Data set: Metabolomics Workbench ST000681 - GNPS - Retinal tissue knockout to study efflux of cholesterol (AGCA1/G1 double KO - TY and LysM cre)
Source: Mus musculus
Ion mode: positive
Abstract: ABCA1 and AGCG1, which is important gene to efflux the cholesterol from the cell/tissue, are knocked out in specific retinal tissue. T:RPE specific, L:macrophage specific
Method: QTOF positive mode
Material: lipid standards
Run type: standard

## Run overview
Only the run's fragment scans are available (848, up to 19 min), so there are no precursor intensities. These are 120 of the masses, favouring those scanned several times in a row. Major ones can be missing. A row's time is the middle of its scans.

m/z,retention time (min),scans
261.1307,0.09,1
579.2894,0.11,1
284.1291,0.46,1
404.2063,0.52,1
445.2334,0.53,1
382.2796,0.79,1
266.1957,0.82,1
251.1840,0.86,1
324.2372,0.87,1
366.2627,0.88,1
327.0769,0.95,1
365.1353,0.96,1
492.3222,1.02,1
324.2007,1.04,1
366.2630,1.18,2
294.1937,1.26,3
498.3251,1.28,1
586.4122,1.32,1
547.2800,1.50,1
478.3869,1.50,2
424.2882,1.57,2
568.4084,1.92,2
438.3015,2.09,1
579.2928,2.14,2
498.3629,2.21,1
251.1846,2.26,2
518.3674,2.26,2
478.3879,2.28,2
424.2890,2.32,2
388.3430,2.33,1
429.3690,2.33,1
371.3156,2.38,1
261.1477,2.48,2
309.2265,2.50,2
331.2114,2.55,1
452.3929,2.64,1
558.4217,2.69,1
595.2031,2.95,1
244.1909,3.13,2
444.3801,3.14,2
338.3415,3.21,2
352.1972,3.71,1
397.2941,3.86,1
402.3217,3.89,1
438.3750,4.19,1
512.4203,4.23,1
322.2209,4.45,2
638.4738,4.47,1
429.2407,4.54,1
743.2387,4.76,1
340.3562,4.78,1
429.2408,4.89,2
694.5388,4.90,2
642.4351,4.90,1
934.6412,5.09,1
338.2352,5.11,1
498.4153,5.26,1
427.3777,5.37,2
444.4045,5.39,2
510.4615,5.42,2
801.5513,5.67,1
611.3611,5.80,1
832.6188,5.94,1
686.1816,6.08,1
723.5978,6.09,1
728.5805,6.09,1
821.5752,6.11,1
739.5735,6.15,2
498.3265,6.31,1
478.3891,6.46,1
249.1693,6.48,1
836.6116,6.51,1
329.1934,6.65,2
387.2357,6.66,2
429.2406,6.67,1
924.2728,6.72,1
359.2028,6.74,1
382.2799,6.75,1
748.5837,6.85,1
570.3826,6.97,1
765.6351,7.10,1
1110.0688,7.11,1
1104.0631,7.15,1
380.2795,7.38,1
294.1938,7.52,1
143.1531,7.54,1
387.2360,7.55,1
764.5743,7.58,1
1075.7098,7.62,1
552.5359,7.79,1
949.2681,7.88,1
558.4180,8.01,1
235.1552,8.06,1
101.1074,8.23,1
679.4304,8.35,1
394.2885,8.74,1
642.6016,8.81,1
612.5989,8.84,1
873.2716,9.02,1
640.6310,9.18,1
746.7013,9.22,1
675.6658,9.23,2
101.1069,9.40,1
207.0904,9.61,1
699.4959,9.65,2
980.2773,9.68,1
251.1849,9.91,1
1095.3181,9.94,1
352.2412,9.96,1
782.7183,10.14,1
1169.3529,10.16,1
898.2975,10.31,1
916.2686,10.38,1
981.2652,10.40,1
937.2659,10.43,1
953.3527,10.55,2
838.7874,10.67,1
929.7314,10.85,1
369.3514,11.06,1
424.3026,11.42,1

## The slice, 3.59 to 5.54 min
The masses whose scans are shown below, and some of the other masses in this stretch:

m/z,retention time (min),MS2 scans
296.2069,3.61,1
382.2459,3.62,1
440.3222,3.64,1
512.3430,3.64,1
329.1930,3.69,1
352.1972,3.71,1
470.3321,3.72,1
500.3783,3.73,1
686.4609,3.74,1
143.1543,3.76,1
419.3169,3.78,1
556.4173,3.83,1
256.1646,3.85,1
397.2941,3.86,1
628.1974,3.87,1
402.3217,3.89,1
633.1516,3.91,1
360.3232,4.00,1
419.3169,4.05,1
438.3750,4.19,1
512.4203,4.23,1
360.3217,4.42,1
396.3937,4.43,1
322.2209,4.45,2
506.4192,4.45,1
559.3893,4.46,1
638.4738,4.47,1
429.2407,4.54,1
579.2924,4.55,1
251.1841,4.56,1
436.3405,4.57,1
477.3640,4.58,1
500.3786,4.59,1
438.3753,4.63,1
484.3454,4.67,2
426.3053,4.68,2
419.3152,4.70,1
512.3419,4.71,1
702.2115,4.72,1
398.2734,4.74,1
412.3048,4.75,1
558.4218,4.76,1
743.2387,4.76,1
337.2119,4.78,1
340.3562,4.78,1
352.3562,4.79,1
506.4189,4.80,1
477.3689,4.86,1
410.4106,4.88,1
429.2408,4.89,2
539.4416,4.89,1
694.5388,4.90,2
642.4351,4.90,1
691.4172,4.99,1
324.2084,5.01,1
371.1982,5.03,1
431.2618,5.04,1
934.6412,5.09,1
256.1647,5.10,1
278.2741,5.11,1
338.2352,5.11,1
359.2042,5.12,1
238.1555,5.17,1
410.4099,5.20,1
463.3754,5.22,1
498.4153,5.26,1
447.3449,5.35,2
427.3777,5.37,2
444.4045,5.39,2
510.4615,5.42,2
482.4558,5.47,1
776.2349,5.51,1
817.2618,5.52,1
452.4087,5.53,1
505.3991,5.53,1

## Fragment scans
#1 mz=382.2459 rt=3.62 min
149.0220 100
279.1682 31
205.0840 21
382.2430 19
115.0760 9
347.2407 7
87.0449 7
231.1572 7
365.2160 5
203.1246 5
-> Small ions: 115.0760 C6H11O2+, 87.0449 C4H7O2+. No formula scored well. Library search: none.

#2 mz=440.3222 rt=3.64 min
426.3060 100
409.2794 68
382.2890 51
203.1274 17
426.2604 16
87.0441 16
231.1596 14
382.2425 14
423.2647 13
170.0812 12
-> Mass differences fit CH5N to 409.2794. Small ions: 170.0812 C8H12NO3+, 87.0441 C4H7O2+. No formula scored well. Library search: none.

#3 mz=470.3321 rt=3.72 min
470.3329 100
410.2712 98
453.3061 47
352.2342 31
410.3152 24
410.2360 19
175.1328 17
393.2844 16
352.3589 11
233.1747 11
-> Mass differences fit NH3 to 453.3061. No formula scored well. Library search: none.

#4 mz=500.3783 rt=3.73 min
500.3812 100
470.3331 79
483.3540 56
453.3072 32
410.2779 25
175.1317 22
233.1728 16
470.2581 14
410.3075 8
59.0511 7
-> No formula scored well. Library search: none.

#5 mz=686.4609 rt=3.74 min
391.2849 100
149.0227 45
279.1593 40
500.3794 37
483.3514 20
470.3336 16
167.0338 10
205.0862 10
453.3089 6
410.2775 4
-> Best ion formula, uncertain: C40H64NO8+. Another ion of the same compound would help confirm this.
Annotated peaks: 483.3514 C27H49NO6+• | 391.2849 C24H39O4+ | 279.1593 C16H23O4+ | 205.0862 C12H13O3+ | 167.0338 C8H7O4+ | 149.0227 C8H5O3+

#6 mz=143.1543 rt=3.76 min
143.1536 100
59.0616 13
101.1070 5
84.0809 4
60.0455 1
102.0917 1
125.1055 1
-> Ion C8H19N2+, likely [M+H]+ of C8H18N2; structure open.

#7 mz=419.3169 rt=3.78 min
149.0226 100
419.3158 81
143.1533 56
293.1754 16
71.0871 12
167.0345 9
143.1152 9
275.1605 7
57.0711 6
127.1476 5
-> Ion C26H43O4+, likely [M+H]+ of C26H42O4; structure open. Class: Benzene and substituted derivatives.
Chance of each structure for C26H42O4 [M+H]+: 10% Diisononyl phthalate, CC(C)CCCCCCOC(=O)c1ccccc1C(=O)OCCCCCCC(C)C | 8% CCCC(C)(C)CCCOC(=O)c1ccccc1C(=O)OCCCC(C)CC(C)C | 7% bis(4,5,5-trimethylhexyl) benzene-1,2-dicarboxylate, CC(CCCOC(=O)c1ccccc1C(=O)OCCCC(C)C(C)(C)C)C(C)(C)C | 7% CCCC(C)CC(C)COC(=O)c1ccccc1C(=O)OCCCC(C)CC(C)C | 5% bis(4,5-dimethylheptyl) benzene-1,2-dicarboxylate, CCC(C)C(C)CCCOC(=O)c1ccccc1C(=O)OCCCC(C)C(C)CC | 63% not listed
Annotated peaks: 419.3158 C26H43O4+ precursor | 293.1754 C17H25O4+ | 167.0345 C8H7O4+ | 149.0226 C8H5O3+ | 127.1476 C9H19+

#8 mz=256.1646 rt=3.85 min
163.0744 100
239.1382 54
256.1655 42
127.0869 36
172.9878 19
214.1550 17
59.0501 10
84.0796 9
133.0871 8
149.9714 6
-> Best ion formula, uncertain: C12H22N3O3+.
Annotated peaks: 256.1655 C12H22N3O3+ precursor | 239.1382 C12H19N2O3+ (NH3 lost) | 214.1550 C10H20N3O2+ (C2H2O lost) | 163.0744 C10H11O2+ | 127.0869 C6H11N2O+ | 84.0796 C5H10N+

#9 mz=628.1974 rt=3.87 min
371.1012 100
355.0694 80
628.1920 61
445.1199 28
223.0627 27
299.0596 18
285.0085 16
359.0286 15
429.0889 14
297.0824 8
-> Likely siloxane background ion.

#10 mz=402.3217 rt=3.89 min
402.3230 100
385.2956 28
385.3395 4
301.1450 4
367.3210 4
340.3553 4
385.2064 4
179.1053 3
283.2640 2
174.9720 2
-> Mass differences fit NH3 to 385.2956. Candidate ion formulas, none certain: C22H44NO5+ 0.79. If C22H44NO5+: peaks explained: 385.2956 C22H41O5+, 283.2640 C18H35O2+, 179.1053 C11H15O2+. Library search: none.

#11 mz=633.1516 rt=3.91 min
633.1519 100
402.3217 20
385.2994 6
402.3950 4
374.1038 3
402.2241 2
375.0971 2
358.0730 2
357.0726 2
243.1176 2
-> Likely siloxane background ion. This scan alone may not settle the call.

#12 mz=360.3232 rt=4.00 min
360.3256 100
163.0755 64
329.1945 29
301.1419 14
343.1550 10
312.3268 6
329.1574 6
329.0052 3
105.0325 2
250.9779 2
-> Best ion formula, uncertain: C22H43NNaO+. This scan alone may not settle the call.

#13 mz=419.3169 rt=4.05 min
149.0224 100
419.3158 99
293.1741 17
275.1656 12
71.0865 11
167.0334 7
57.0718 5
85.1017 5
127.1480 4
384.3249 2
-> [M+H]+ of C26H42O4; probably Diisononyl phthalate, CC(C)CCCCCCOC(=O)c1ccccc1C(=O)OCCCCCCC(C)C or a near isomer. Class: Benzene and substituted derivatives.
Annotated peaks: 419.3158 C26H43O4+ precursor | 293.1741 C17H25O4+ | 167.0334 C8H7O4+ | 149.0224 C8H5O3+ | 127.1480 C9H19+ | 85.1017 C6H13+

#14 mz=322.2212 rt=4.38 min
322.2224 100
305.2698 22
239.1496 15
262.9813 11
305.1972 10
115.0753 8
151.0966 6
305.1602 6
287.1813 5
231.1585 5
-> Mass differences fit C3H9NO2 to 231.1585. No formula scored well. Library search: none.

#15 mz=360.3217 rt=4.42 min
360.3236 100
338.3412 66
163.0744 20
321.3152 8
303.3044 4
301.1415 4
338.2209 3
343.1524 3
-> Best ion formula, uncertain: C22H43NNaO+.

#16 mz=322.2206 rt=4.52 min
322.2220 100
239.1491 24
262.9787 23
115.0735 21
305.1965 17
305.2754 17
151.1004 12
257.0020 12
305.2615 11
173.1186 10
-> No formula scored well. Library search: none.

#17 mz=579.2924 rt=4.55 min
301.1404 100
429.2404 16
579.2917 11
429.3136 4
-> Best ion formula, uncertain: C32H44NaO8+.
Annotated peaks: 579.2917 C32H44NaO8+ precursor | 301.1404 C16H22NaO4+

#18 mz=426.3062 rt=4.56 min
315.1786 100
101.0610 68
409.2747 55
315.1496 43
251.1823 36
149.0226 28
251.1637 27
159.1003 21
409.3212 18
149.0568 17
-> No formula scored well. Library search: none.

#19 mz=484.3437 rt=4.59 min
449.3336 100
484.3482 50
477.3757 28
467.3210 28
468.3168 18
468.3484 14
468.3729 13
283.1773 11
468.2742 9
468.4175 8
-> Candidate ion formulas, none certain: C27H50NO4S+ 0.23. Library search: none.

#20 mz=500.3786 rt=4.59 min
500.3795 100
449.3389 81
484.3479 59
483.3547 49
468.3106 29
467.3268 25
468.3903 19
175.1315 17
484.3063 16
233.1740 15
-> Best ion formula, uncertain: C24H54NO9+. The call may need more than this one scan.

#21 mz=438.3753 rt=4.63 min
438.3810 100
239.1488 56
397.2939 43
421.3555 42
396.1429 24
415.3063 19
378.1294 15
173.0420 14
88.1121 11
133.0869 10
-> Small ions: 88.1121 C5H14N+. No formula scored well. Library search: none.

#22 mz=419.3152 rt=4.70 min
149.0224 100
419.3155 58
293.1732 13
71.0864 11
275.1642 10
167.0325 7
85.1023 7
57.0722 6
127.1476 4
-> The ion is C26H43O4+. Class: Benzene and substituted derivatives.
Annotated peaks: 419.3155 C26H43O4+ precursor | 293.1732 C17H25O4+ | 275.1642 C17H23O3+ | 149.0224 C8H5O3+ | 127.1476 C9H19+

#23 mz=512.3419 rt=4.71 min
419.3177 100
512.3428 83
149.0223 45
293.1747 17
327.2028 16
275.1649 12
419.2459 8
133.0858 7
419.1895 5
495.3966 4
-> Candidate ion formulas, none certain: C28H50NO5S+ 0.22. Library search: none.

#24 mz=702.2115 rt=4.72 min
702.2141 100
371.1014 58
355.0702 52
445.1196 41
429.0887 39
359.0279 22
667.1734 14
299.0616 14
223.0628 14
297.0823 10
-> Likely siloxane background ion.

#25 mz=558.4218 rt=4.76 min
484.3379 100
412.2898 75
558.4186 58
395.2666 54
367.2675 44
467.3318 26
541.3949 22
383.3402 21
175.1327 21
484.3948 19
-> Best ion formula, uncertain: C27H60NO10+. The call may need more than this one scan.

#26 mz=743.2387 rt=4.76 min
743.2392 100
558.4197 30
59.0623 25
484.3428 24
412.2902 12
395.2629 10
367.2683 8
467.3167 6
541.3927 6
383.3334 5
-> Likely siloxane background ion. This scan alone may not settle the call.

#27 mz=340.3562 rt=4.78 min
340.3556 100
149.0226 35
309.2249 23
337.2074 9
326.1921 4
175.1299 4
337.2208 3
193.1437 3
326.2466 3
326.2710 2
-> Best ion formula, uncertain: C22H46NO+. The call may need more than this one scan.

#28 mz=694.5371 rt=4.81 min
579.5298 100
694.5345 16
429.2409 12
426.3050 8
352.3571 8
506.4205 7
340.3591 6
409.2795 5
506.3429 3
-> The ion is C37H77NO8P+.

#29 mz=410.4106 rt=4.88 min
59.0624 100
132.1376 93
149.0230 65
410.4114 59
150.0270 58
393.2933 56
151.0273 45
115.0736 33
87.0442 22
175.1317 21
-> Small ions: 132.1376 C7H18NO+, 87.0442 C4H7O2+. No formula scored well. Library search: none.

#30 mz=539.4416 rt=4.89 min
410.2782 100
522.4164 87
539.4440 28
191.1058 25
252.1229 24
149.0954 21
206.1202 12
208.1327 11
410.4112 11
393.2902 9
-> Best ion formula, uncertain: C31H59N2O5+.
Annotated peaks: 539.4440 C31H59N2O5+ precursor | 522.4164 C31H56NO5+ (NH3 lost) | 252.1229 C13H18NO4+ | 208.1327 C12H18NO2+ | 191.1058 C12H15O2+ | 149.0954 C10H13O+

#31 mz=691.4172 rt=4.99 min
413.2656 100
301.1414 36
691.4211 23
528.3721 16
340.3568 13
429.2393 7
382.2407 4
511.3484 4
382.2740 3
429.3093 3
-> Ion C40H60NaO8+, likely [M+Na]+ of C40H60O8; structure open.
Annotated peaks: 691.4211 C40H60NaO8+ precursor | 429.2393 C27H34NaO3+

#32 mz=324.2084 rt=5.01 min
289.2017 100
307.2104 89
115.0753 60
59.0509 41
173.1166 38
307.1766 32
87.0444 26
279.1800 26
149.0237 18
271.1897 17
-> Small ions: 115.0753 C6H11O2+, 87.0444 C4H7O2+. No formula scored well. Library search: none.

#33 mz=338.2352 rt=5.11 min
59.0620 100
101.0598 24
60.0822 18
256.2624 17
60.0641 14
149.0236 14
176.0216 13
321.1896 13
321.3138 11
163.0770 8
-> Small ions: 101.0598 C5H9O2+. No formula scored well. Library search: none.

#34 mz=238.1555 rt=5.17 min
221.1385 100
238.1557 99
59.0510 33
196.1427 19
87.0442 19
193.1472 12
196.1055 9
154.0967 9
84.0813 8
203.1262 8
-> Small ions: 154.0967 C7H12N3O+, 87.0442 C4H7O2+, 84.0813 C5H10N+. No formula scored well. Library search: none.

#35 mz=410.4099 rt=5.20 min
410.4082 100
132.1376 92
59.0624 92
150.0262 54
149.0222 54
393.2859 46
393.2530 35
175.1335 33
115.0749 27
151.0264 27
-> Small ions: 132.1376 C7H18NO+. No formula scored well. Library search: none.

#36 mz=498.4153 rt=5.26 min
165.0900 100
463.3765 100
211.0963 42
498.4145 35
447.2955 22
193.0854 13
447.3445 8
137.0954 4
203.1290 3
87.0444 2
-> Ion C29H56NO5+, likely [M+NH4]+ of C29H52O5; structure open.
Annotated peaks: 498.4145 C29H56NO5+ precursor | 463.3765 C29H51O4+ (H2O + NH3 lost) | 211.0963 C11H15O4+ | 193.0854 C11H13O3+ | 165.0900 C10H13O2+ | 137.0954 C9H13O+

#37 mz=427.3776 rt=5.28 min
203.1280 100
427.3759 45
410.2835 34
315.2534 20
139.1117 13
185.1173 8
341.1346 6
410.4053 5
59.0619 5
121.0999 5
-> The ion is C26H51O4+. Class: Fatty Acyls.
Annotated peaks: 427.3759 C26H51O4+ precursor | 315.2534 C18H35O4+ | 203.1280 C10H19O4+ | 185.1173 C10H17O3+ | 139.1117 C9H15O+

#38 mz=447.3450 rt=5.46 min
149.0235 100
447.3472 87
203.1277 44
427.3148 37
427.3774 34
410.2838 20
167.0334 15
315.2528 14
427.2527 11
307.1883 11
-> Ion C28H47O4+, likely [M+H]+ of C28H46O4; structure open.
Chance of each structure for C28H46O4 [M+H]+: 9% CC(CC(=O)OCC(C)(C)C)C1CCC2C3C(O)CC4CC(=O)CCC4(C)C3CCC12C | 5% bis(2-propylheptyl) benzene-1,2-dicarboxylate, CCCCCC(CCC)COC(=O)c1ccccc1C(=O)OCC(CCC)CCCCC | 4% Didecyl phthalate, CCCCCCCCCCOC(=O)c1ccccc1C(=O)OCCCCCCCCCC | 82% not listed
Annotated peaks: 447.3472 C28H47O4+ precursor | 315.2528 C18H35O4+ | 307.1883 C18H27O4+ | 203.1277 C10H19O4+ | 167.0334 C8H7O4+ | 149.0235 C8H5O3+

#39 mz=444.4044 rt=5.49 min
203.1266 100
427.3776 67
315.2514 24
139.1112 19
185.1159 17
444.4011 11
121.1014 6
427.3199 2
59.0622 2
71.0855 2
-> The ion is C26H54NO4+. Class: Fatty Acyls.
Annotated peaks: 444.4011 C26H54NO4+ precursor | 427.3776 C26H51O4+ (NH3 lost) | 315.2514 C18H35O4+ | 203.1266 C10H19O4+ | 185.1159 C10H17O3+ | 139.1112 C9H15O+ | 121.1014 C9H13+

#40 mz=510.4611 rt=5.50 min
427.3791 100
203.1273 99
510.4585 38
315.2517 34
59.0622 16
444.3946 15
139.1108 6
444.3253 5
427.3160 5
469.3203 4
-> Candidate ion formulas, none certain: C30H60N3O3+ 0.11. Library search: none.

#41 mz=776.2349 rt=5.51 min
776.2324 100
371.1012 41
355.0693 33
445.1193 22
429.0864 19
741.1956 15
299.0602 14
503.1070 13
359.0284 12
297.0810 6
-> Likely siloxane background ion.

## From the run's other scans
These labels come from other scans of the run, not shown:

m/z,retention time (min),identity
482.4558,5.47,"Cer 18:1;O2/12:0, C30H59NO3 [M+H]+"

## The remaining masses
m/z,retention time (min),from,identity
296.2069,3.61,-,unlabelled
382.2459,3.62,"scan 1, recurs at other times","unlabelled (perhaps background, or a peak's tail)"
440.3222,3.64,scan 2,unlabelled
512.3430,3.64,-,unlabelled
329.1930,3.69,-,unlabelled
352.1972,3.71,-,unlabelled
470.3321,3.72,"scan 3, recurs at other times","unlabelled (perhaps background, or a peak's tail)"
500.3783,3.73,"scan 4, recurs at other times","unlabelled (perhaps background, or a peak's tail)"
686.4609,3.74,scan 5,tentatively C40H64NO8+
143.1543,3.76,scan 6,probably C8H18N2 [M+H]+
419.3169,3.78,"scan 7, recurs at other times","probably C26H42O4 [M+H]+ (perhaps background, or a peak's tail)"
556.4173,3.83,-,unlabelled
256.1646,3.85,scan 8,tentatively C12H22N3O3+
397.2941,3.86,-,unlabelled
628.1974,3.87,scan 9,probably a siloxane background ion
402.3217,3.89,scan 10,unlabelled
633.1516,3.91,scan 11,probably a siloxane background ion
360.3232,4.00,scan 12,tentatively C22H43NNaO+
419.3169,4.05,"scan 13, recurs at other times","likely Diisononyl phthalate or an isomer, C26H42O4 [M+H]+, usually a lab contaminant (perhaps background, or a peak's tail)"
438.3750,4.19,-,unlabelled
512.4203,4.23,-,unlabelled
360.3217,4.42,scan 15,tentatively C22H43NNaO+
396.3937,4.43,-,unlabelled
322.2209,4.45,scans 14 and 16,unlabelled
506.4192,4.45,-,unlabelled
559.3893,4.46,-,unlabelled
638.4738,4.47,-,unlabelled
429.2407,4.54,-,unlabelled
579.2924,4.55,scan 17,tentatively C32H44NaO8+
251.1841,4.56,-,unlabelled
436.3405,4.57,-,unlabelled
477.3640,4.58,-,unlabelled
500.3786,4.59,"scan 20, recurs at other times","tentatively C24H54NO9+ (perhaps background, or a peak's tail)"
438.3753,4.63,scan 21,unlabelled
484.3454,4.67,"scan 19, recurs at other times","unlabelled (perhaps background, or a peak's tail)"
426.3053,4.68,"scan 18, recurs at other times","unlabelled (perhaps background, or a peak's tail)"
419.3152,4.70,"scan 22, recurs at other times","C26H43O4+ (perhaps background, or a peak's tail)"
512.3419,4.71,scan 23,unlabelled
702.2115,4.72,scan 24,probably a siloxane background ion
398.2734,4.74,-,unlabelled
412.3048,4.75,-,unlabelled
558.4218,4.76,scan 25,tentatively C27H60NO10+
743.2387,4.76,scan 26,probably a siloxane background ion
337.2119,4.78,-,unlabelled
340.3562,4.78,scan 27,tentatively C22H46NO+
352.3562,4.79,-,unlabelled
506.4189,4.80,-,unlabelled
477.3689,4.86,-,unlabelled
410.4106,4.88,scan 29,unlabelled
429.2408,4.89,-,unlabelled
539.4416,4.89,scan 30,tentatively C31H59N2O5+
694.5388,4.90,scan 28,probably C37H77NO8P+
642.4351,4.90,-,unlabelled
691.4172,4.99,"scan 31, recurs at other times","probably C40H60O8 [M+Na]+ (perhaps background, or a peak's tail)"
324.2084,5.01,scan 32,unlabelled
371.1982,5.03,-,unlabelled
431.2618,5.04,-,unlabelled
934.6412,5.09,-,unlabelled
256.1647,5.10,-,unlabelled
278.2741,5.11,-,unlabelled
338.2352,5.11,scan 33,unlabelled
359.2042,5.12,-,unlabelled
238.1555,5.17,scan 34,unlabelled
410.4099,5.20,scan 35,unlabelled
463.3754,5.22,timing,probably [M+H-H2O]+ of the molecule that gives 498.4153 (C29H52O5)
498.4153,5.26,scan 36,probably C29H52O5 [M+NH4]+
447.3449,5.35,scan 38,probably C28H46O4 [M+H]+
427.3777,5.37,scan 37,C26H51O4+
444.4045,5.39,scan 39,C26H54NO4+
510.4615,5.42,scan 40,unlabelled
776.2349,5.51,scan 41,probably a siloxane background ion
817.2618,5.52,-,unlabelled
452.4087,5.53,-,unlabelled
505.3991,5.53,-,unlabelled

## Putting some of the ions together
- At 5.26 min, 2 masses probably come from one molecule, C29H52O5: 498.4153 [M+NH4]+ and 463.3754 [M+H-H2O]+.